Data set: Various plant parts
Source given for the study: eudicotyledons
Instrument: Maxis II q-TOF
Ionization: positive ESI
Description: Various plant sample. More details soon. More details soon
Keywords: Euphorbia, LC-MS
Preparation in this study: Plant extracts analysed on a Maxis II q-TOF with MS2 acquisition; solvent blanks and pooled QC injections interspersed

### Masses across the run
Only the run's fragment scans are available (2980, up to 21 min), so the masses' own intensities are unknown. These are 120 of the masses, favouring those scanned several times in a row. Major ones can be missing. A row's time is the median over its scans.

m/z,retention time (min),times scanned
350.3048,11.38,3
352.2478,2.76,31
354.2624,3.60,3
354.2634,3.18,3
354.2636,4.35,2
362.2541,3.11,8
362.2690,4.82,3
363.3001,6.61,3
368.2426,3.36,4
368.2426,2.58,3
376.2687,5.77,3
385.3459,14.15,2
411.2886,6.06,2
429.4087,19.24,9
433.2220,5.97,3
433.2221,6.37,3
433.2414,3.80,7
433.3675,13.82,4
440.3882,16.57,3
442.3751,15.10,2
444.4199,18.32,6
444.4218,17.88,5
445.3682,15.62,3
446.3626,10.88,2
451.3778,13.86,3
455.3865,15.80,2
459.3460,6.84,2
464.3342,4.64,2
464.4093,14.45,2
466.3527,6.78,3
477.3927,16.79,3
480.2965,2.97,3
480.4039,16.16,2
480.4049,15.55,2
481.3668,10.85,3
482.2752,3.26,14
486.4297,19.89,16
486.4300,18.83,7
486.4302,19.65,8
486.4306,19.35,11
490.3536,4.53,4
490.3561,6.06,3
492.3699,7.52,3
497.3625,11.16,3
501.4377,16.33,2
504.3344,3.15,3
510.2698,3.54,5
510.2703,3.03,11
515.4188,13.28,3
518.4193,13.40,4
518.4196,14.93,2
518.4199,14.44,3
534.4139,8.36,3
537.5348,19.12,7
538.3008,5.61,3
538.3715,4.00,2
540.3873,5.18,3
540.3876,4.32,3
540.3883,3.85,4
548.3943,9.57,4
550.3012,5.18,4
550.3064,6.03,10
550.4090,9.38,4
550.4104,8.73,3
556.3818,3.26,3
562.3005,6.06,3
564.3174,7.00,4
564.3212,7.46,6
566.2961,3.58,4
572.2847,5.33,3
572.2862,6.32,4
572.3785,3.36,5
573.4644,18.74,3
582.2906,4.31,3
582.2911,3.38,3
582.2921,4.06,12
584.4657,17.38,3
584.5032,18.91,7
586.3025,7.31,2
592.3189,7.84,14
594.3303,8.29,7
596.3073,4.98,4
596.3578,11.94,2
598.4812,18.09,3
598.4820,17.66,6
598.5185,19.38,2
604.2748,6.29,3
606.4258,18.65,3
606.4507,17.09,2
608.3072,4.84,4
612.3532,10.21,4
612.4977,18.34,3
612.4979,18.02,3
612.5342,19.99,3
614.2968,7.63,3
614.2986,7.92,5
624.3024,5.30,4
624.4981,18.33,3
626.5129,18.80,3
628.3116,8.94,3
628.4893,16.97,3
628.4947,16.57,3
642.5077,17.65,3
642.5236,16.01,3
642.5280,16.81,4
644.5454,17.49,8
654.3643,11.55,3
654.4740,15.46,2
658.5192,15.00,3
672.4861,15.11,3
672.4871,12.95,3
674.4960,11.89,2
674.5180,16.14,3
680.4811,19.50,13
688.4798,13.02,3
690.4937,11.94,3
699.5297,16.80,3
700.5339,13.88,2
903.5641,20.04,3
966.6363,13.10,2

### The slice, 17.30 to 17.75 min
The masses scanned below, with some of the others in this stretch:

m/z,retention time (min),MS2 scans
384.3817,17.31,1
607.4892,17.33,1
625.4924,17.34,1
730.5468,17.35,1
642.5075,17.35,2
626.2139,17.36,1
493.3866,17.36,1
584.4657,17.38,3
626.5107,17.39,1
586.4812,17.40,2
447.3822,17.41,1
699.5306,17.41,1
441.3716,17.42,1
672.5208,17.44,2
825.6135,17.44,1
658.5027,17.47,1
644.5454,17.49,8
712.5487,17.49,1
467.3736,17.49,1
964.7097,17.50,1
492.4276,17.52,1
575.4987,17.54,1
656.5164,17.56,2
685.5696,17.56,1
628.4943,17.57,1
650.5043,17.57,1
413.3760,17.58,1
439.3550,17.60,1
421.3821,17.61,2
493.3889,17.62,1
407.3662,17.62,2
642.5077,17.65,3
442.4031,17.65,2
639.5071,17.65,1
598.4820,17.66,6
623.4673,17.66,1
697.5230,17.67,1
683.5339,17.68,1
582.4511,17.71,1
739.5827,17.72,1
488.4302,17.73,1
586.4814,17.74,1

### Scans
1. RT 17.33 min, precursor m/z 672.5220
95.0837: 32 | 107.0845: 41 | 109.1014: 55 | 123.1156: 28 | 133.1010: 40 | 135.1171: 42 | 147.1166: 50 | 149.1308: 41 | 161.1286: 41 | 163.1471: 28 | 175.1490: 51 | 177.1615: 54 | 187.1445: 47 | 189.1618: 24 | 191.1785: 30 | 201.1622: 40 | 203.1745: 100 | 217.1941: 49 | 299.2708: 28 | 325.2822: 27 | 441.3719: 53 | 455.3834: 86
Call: Best ion formula, uncertain: C39H71NNaO6+. This ion alone may not settle the call. Estimated probability 0.64.
Peak formulas, by exact mass:
- 109.1014 C8H13+
- 133.1010 C10H13+
- 147.1166 C11H15+
- 175.1490 C13H19+

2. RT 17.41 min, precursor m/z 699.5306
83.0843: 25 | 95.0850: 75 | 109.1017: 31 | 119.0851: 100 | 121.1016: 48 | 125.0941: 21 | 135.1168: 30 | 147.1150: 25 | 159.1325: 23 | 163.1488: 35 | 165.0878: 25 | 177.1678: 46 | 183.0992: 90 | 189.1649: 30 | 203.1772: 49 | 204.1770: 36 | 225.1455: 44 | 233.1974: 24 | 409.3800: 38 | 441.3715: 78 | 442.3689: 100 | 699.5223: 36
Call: Composition C42H71N2O6+; not identified further. This ion alone may not settle the call. Estimated probability 0.92.
Peak formulas, by exact mass:
- 83.0843 C6H11+
- 95.0850 C7H11+
- 109.1017 C8H13+
- 119.0851 C9H11+
- 125.0941 C8H13O+
- 147.1150 C11H15+
- 165.0878 C5H13N2O4+
- 442.3689 C29H48NO2+
- 699.5223 precursor

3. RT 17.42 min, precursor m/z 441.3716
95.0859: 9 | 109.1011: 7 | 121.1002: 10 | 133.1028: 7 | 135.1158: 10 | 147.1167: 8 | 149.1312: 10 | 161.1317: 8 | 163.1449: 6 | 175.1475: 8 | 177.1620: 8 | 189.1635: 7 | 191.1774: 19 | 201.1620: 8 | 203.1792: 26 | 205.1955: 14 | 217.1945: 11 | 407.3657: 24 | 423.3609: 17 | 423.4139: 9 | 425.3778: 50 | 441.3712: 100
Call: Composition C30H49O2+; not identified further. Estimated probability 1.00.
Peak formulas, by exact mass:
- 95.0859 C7H11+
- 109.1011 C8H13+
- 133.1028 C10H13+
- 147.1167 C11H15+
- 175.1475 C13H19+
- 177.1620 C13H21+
- 201.1620 C15H21+
- 205.1955 C15H25+
- 217.1945 C16H25+
- 423.3609 C30H47O+ (loss of H2O)
- 441.3712 precursor

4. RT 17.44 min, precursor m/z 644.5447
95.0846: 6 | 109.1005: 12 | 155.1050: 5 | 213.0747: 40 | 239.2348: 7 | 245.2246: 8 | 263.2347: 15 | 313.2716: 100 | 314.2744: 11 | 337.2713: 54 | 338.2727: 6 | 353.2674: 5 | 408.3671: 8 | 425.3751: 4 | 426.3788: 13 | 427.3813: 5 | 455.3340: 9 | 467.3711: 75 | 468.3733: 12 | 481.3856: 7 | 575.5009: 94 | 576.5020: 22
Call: Best ion formula, uncertain: C37H74NO7+.

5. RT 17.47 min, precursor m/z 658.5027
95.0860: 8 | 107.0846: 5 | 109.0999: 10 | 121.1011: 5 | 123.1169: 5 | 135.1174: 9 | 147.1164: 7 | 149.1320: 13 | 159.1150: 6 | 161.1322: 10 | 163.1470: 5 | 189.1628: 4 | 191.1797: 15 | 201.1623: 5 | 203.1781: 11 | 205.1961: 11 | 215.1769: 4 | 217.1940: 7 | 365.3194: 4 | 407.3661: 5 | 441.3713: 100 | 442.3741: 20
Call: Ion C40H68NO6+, likely [M+NH4]+ of C40H64O6; structure open. Estimated probability 0.94.
Peak formulas, by exact mass:
- 95.0860 C7H11+
- 107.0846 C8H11+
- 109.0999 C8H13+
- 147.1164 C11H15+
- 159.1150 C12H15+
- 201.1623 C15H21+
- 205.1961 C15H25+
- 215.1769 C16H23+
- 217.1940 C16H25+
- 365.3194 C27H41+
- 407.3661 C30H47+
- 441.3713 C30H49O2+

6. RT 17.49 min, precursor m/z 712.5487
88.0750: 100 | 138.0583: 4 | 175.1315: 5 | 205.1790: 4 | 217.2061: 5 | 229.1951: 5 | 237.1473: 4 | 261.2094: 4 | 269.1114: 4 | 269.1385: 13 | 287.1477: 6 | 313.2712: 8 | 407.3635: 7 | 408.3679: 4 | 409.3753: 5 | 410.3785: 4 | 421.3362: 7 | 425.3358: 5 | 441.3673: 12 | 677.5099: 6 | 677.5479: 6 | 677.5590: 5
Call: Best ion formula, uncertain: C44H74NO6+. A better scan would help confirm this. Estimated probability 0.74.
Peak formulas, by exact mass:
- 175.1315 C9H19O3+
- 229.1951 C17H25+
- 237.1473 C14H21O3+
- 269.1385 C14H21O5+
- 287.1477 C14H23O6+
- 313.2712 C19H37O3+
- 407.3635 C30H47+
- 425.3358 C29H45O2+
- 441.3673 C30H49O2+
- 677.5099 C44H69O5+ (loss of H2O + NH3)

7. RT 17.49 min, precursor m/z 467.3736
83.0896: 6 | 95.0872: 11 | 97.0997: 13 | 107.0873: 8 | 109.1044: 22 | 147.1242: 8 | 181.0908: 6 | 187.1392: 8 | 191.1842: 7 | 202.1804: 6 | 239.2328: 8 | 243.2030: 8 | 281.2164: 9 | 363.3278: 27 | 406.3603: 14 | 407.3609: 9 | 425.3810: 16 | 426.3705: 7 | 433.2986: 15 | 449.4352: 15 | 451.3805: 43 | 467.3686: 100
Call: Composition C28H51O5+; not identified further. May be an in-source fragment.

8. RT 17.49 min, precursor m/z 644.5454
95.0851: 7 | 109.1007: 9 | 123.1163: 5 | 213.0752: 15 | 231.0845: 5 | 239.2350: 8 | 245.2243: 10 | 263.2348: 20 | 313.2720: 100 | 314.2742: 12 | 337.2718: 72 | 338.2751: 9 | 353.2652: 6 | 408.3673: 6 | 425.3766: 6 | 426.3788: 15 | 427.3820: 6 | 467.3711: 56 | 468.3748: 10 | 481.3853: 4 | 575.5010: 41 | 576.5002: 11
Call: Best ion formula, uncertain: C37H74NO7+.
Peak formulas, by exact mass:
- 95.0851 C7H11+
- 109.1007 C8H13+
- 213.0752 C10H13O5+
- 231.0845 C10H15O6+
- 239.2350 C16H31O+
- 245.2243 C18H29+
- 263.2348 C18H31O+
- 313.2720 C19H37O3+
- 337.2718 C21H37O3+
- 353.2652 C21H37O4+
- 576.5002 C36H66NO4+

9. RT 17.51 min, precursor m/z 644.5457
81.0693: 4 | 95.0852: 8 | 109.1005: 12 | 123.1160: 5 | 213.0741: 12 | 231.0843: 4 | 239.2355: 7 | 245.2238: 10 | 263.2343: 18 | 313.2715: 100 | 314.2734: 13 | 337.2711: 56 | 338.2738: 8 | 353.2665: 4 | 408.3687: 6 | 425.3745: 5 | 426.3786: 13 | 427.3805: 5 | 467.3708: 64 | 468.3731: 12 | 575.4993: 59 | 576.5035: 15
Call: Best ion formula, uncertain: C37H74NO7+.
Peak formulas, by exact mass:
- 81.0693 C6H9+
- 95.0852 C7H11+
- 109.1005 C8H13+
- 213.0741 C10H13O5+
- 239.2355 C16H31O+
- 245.2238 C18H29+
- 263.2343 C18H31O+
- 313.2715 C19H37O3+
- 337.2711 C21H37O3+
- 353.2665 C21H37O4+

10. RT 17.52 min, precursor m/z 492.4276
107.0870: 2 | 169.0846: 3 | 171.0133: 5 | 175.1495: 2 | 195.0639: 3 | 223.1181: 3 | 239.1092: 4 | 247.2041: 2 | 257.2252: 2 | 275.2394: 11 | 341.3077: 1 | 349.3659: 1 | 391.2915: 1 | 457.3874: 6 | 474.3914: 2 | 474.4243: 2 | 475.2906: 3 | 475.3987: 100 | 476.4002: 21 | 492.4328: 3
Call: Mass differences fit NH3 to 475.3987.

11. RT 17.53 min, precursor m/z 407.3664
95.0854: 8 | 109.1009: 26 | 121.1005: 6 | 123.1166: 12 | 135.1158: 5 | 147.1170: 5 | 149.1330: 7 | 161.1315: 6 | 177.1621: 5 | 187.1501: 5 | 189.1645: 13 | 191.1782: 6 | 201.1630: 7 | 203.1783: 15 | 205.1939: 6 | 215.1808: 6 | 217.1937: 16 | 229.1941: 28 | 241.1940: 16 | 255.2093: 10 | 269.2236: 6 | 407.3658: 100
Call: Composition C30H47+; not identified further. Estimated probability 0.96.
Peak formulas, by exact mass:
- 95.0854 C7H11+
- 109.1009 C8H13+
- 147.1170 C11H15+
- 177.1621 C13H21+
- 201.1630 C15H21+
- 205.1939 C15H25+
- 215.1808 C16H23+
- 217.1937 C16H25+
- 229.1941 C17H25+
- 241.1940 C18H25+
- 255.2093 C19H27+
- 269.2236 C20H29+
- 407.3658 precursor
Candidates for C30H50O2 [M+H-2H2O]+, with the chance of each:
- Betulin, C=C(C)C1CCC2(CO)CCC3(C)C(CCC4C5(C)CCC(O)C(C)(C)C5CCC43C)C12 13%
- not listed 87%

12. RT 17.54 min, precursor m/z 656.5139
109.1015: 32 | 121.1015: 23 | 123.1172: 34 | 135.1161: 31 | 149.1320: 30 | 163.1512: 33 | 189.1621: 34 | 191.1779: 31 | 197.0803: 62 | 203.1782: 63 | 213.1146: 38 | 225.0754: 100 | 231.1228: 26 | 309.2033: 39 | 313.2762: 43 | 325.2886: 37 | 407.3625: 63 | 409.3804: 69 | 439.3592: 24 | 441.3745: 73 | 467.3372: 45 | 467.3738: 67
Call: Best ion formula, uncertain: C37H70NO8+. A better scan would help confirm this. Estimated probability 0.88.
Peak formulas, by exact mass:
- 109.1015 C8H13+
- 197.0803 C10H13O4+
- 225.0754 C11H13O5+
- 231.1228 C11H19O5+
- 309.2033 C18H29O4+
- 325.2886 C24H37+
- 467.3372 C27H47O6+
- 467.3738 C28H51O5+

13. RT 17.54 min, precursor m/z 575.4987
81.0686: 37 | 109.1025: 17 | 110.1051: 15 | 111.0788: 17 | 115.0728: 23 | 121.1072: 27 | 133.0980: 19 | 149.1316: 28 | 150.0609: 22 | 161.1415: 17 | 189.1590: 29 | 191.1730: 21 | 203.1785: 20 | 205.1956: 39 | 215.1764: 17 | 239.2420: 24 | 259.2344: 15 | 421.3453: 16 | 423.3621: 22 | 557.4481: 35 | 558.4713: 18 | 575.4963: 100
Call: Best ion formula, uncertain: C37H67O4+. A better scan would help confirm this. Much of the strong signal is not assigned to this ion.

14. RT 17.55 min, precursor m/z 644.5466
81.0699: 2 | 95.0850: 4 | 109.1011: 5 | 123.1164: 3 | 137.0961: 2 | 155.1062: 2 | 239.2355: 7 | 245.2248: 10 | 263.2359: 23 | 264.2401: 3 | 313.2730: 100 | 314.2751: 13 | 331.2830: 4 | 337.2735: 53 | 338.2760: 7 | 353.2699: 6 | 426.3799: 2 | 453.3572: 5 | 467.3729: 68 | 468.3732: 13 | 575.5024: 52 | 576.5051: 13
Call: Best ion formula, uncertain: C37H74NO7+.
Peak formulas, by exact mass:
- 95.0850 C7H11+
- 109.1011 C8H13+
- 239.2355 C16H31O+
- 245.2248 C18H29+
- 263.2359 C18H31O+
- 313.2730 C19H37O3+
- 331.2830 C19H39O4+
- 337.2735 C21H37O3+
- 353.2699 C21H37O4+

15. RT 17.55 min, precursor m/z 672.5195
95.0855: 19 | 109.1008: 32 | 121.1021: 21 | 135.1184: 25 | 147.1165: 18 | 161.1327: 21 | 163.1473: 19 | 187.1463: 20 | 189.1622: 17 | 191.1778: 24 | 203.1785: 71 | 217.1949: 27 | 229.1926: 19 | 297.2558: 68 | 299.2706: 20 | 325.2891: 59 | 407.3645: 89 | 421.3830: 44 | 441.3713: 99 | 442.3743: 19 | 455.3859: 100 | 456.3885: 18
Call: Candidate ion formulas, none certain: C41H70NO6+, score 0.58. If right, neutral C41H66O6, [M+NH4]+. If C41H70NO6+: assigned ions: 455.3859 C31H51O2+, 441.3713 C30H49O2+, 421.3830 C31H49+, 407.3645 C30H47+, 325.2891 C24H37+, 299.2706 C22H35+, 297.2558 C22H33+, 229.1926 C17H25+, 217.1949 C16H25+, 187.1463 C14H19+, 147.1165 C11H15+, 109.1008 C8H13+, 95.0855 C7H11+.

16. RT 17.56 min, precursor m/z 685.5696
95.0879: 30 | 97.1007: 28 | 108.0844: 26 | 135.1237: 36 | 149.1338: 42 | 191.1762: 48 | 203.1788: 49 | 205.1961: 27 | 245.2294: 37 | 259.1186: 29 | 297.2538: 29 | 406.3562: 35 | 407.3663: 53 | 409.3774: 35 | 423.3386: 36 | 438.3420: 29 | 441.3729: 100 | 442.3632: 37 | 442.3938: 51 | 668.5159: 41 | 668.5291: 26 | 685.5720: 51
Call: Best ion formula, uncertain: C39H77N2O7+. This ion alone may not settle the call. Estimated probability 0.73.
Peak formulas, by exact mass:
- 97.1007 C7H13+
- 205.1961 C15H25+
- 259.1186 C12H19O6+
- 407.3663 C25H47N2O2+
- 409.3774 C25H49N2O2+
- 423.3386 C21H47N2O6+
- 438.3420 C22H48NO7+
- 441.3729 C25H49N2O4+
- 685.5720 precursor

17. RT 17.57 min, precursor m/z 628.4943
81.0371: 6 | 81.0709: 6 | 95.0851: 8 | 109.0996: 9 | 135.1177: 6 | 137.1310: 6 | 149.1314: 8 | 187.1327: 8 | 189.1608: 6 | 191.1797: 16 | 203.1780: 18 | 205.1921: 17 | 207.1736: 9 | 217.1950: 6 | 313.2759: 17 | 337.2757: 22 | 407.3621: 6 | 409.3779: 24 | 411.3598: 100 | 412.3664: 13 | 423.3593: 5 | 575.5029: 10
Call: Best ion formula, uncertain: C39H66NO5+. Estimated probability 0.57.
Peak formulas, by exact mass:
- 81.0709 C6H9+
- 95.0851 C7H11+
- 109.0996 C8H13+
- 137.1310 C10H17+
- 187.1327 C10H19O3+
- 207.1736 C14H23O+
- 217.1950 C16H25+
- 407.3621 C30H47+
- 409.3779 C30H49+
- 411.3598 C29H47O+
- 423.3593 C30H47O+

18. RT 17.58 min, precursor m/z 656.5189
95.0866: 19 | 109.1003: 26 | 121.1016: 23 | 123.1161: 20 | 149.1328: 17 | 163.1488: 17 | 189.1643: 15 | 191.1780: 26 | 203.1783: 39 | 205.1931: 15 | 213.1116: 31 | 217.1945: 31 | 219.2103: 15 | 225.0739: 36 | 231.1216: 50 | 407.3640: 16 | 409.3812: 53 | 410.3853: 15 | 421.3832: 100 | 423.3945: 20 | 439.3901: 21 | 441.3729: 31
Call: By mass alone: 95.0866 C7H11+. Candidate ion formulas, none certain: C41H70NO5+, score 0.14.

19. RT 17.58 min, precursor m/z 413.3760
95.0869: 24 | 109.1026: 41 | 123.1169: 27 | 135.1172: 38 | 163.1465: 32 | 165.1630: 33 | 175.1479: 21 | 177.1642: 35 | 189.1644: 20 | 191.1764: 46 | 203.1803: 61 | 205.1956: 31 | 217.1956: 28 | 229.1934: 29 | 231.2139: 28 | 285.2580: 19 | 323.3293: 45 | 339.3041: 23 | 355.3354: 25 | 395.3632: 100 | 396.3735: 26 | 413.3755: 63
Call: Ion C29H49O+, likely [M+H]+ of C29H48O; structure open. Estimated probability 0.83.
Peak formulas, by exact mass:
- 95.0869 C7H11+
- 109.1026 C8H13+
- 165.1630 C12H21+
- 175.1479 C13H19+
- 177.1642 C13H21+
- 205.1956 C15H25+
- 217.1956 C16H25+
- 229.1934 C17H25+
- 285.2580 C21H33+
- 323.3293 C22H43O+ (loss of C7H6)
- 339.3041 C25H39+ (loss of C4H10O)
- 355.3354 C26H43+ (loss of C3H6O)
- 395.3632 C29H47+ (loss of H2O)
- 413.3755 precursor

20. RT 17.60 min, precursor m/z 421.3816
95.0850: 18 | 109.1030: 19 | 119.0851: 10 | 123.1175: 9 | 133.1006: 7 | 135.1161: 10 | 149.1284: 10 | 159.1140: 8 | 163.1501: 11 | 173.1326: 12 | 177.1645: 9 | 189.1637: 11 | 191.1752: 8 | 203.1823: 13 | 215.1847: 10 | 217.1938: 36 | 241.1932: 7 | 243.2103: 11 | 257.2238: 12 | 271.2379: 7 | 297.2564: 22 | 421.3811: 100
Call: Best ion formula, uncertain: C31H49+. A better scan would help confirm this. Estimated probability 0.81.
Peak formulas, by exact mass:
- 95.0850 C7H11+
- 119.0851 C9H11+
- 133.1006 C10H13+
- 173.1326 C13H17+
- 177.1645 C13H21+
- 217.1938 C16H25+
- 241.1932 C18H25+
- 243.2103 C18H27+
- 257.2238 C19H29+
- 297.2564 C22H33+
- 421.3811 precursor

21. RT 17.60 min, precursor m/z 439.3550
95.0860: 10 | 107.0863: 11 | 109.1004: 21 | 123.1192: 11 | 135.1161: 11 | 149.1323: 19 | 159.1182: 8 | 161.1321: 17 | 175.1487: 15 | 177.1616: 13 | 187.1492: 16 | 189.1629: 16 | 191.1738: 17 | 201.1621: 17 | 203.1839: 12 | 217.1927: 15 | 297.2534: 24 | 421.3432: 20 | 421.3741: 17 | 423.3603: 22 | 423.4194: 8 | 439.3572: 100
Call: Composition C30H47O2+; not identified further. Estimated probability 0.97.
Peak formulas, by exact mass:
- 95.0860 C7H11+
- 107.0863 C8H11+
- 109.1004 C8H13+
- 159.1182 C12H15+
- 175.1487 C13H19+
- 177.1616 C13H21+
- 187.1492 C14H19+
- 201.1621 C15H21+
- 217.1927 C16H25+
- 421.3432 C30H45O+ (loss of H2O)
- 439.3572 precursor

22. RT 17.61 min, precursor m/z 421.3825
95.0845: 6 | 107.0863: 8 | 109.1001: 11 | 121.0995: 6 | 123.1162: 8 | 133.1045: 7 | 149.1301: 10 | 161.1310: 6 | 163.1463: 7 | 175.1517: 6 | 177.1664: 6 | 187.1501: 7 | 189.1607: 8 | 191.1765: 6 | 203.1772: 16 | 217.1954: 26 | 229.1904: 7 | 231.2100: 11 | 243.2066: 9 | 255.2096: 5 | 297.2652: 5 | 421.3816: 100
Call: Best ion formula, uncertain: C31H49+. Estimated probability 0.82.
Peak formulas, by exact mass:
- 95.0845 C7H11+
- 107.0863 C8H11+
- 109.1001 C8H13+
- 217.1954 C16H25+
- 231.2100 C17H27+
- 255.2096 C19H27+
- 421.3816 precursor

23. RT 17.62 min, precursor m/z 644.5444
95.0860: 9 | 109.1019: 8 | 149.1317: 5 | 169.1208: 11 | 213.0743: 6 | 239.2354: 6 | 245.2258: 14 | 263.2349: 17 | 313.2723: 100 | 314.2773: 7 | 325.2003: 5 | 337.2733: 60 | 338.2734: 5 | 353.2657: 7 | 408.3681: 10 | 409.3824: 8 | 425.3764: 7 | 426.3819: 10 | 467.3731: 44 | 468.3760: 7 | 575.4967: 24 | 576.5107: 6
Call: Best ion formula, uncertain: C37H74NO7+.
Peak formulas, by exact mass:
- 95.0860 C7H11+
- 109.1019 C8H13+
- 169.1208 C10H17O2+
- 213.0743 C10H13O5+
- 239.2354 C16H31O+
- 245.2258 C18H29+
- 263.2349 C18H31O+
- 313.2723 C19H37O3+
- 325.2003 C18H29O5+
- 337.2733 C21H37O3+
- 353.2657 C21H37O4+

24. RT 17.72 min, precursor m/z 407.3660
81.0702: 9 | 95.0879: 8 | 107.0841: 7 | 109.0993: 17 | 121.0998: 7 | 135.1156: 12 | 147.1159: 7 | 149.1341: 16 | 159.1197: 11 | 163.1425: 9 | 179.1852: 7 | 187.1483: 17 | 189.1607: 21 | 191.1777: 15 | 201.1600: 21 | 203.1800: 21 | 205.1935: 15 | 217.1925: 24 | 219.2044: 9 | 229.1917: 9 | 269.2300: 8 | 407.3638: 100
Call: Ion C30H47+, likely [M+H-2H2O]+ of C30H50O2; structure open. Estimated probability 0.75.
Peak formulas, by exact mass:
- 81.0702 C6H9+
- 107.0841 C8H11+
- 109.0993 C8H13+
- 147.1159 C11H15+
- 187.1483 C14H19+
- 205.1935 C15H25+
- 217.1925 C16H25+
- 407.3638 precursor

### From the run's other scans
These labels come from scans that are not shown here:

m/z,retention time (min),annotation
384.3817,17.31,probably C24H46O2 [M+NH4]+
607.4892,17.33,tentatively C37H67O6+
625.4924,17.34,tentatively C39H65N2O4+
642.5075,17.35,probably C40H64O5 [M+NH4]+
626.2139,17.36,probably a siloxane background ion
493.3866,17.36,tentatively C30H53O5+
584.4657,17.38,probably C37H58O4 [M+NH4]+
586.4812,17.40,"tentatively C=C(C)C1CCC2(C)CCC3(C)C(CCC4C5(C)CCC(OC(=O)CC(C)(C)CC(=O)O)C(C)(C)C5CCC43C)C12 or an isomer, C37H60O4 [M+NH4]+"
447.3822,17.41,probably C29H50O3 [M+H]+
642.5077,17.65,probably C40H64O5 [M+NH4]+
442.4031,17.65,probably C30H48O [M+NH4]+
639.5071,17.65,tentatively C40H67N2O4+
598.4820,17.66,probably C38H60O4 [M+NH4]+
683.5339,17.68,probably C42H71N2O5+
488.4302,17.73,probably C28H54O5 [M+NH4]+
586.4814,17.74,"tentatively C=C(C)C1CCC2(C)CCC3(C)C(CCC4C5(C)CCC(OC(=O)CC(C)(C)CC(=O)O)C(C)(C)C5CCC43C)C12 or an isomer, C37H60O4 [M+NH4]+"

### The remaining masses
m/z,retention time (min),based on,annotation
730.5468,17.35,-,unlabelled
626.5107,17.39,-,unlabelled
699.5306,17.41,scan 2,probably C42H71N2O6+
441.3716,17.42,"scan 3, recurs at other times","C30H49O2+ (perhaps background, or a peak's tail)"
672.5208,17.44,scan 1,tentatively C39H71NNaO6+
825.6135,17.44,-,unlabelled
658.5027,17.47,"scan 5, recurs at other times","probably C40H64O6 [M+NH4]+ (perhaps background, or a peak's tail)"
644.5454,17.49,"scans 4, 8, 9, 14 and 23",tentatively C37H74NO7+
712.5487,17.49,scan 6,tentatively C44H74NO6+
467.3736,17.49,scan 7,probably C28H51O5+
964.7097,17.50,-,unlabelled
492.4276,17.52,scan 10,unlabelled
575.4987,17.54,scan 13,tentatively C37H67O4+ (the spectrum may be mixed)
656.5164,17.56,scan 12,tentatively C37H70NO8+
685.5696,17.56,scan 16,tentatively C39H77N2O7+
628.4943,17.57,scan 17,tentatively C39H66NO5+
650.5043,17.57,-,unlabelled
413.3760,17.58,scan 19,probably C29H48O [M+H]+
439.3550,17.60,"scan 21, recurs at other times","C30H47O2+ (perhaps background, or a peak's tail)"
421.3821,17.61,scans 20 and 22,tentatively C31H49+
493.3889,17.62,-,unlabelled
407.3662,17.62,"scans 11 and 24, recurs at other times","probably C30H50O2 [M+H-2H2O]+ (perhaps background, or a peak's tail)"
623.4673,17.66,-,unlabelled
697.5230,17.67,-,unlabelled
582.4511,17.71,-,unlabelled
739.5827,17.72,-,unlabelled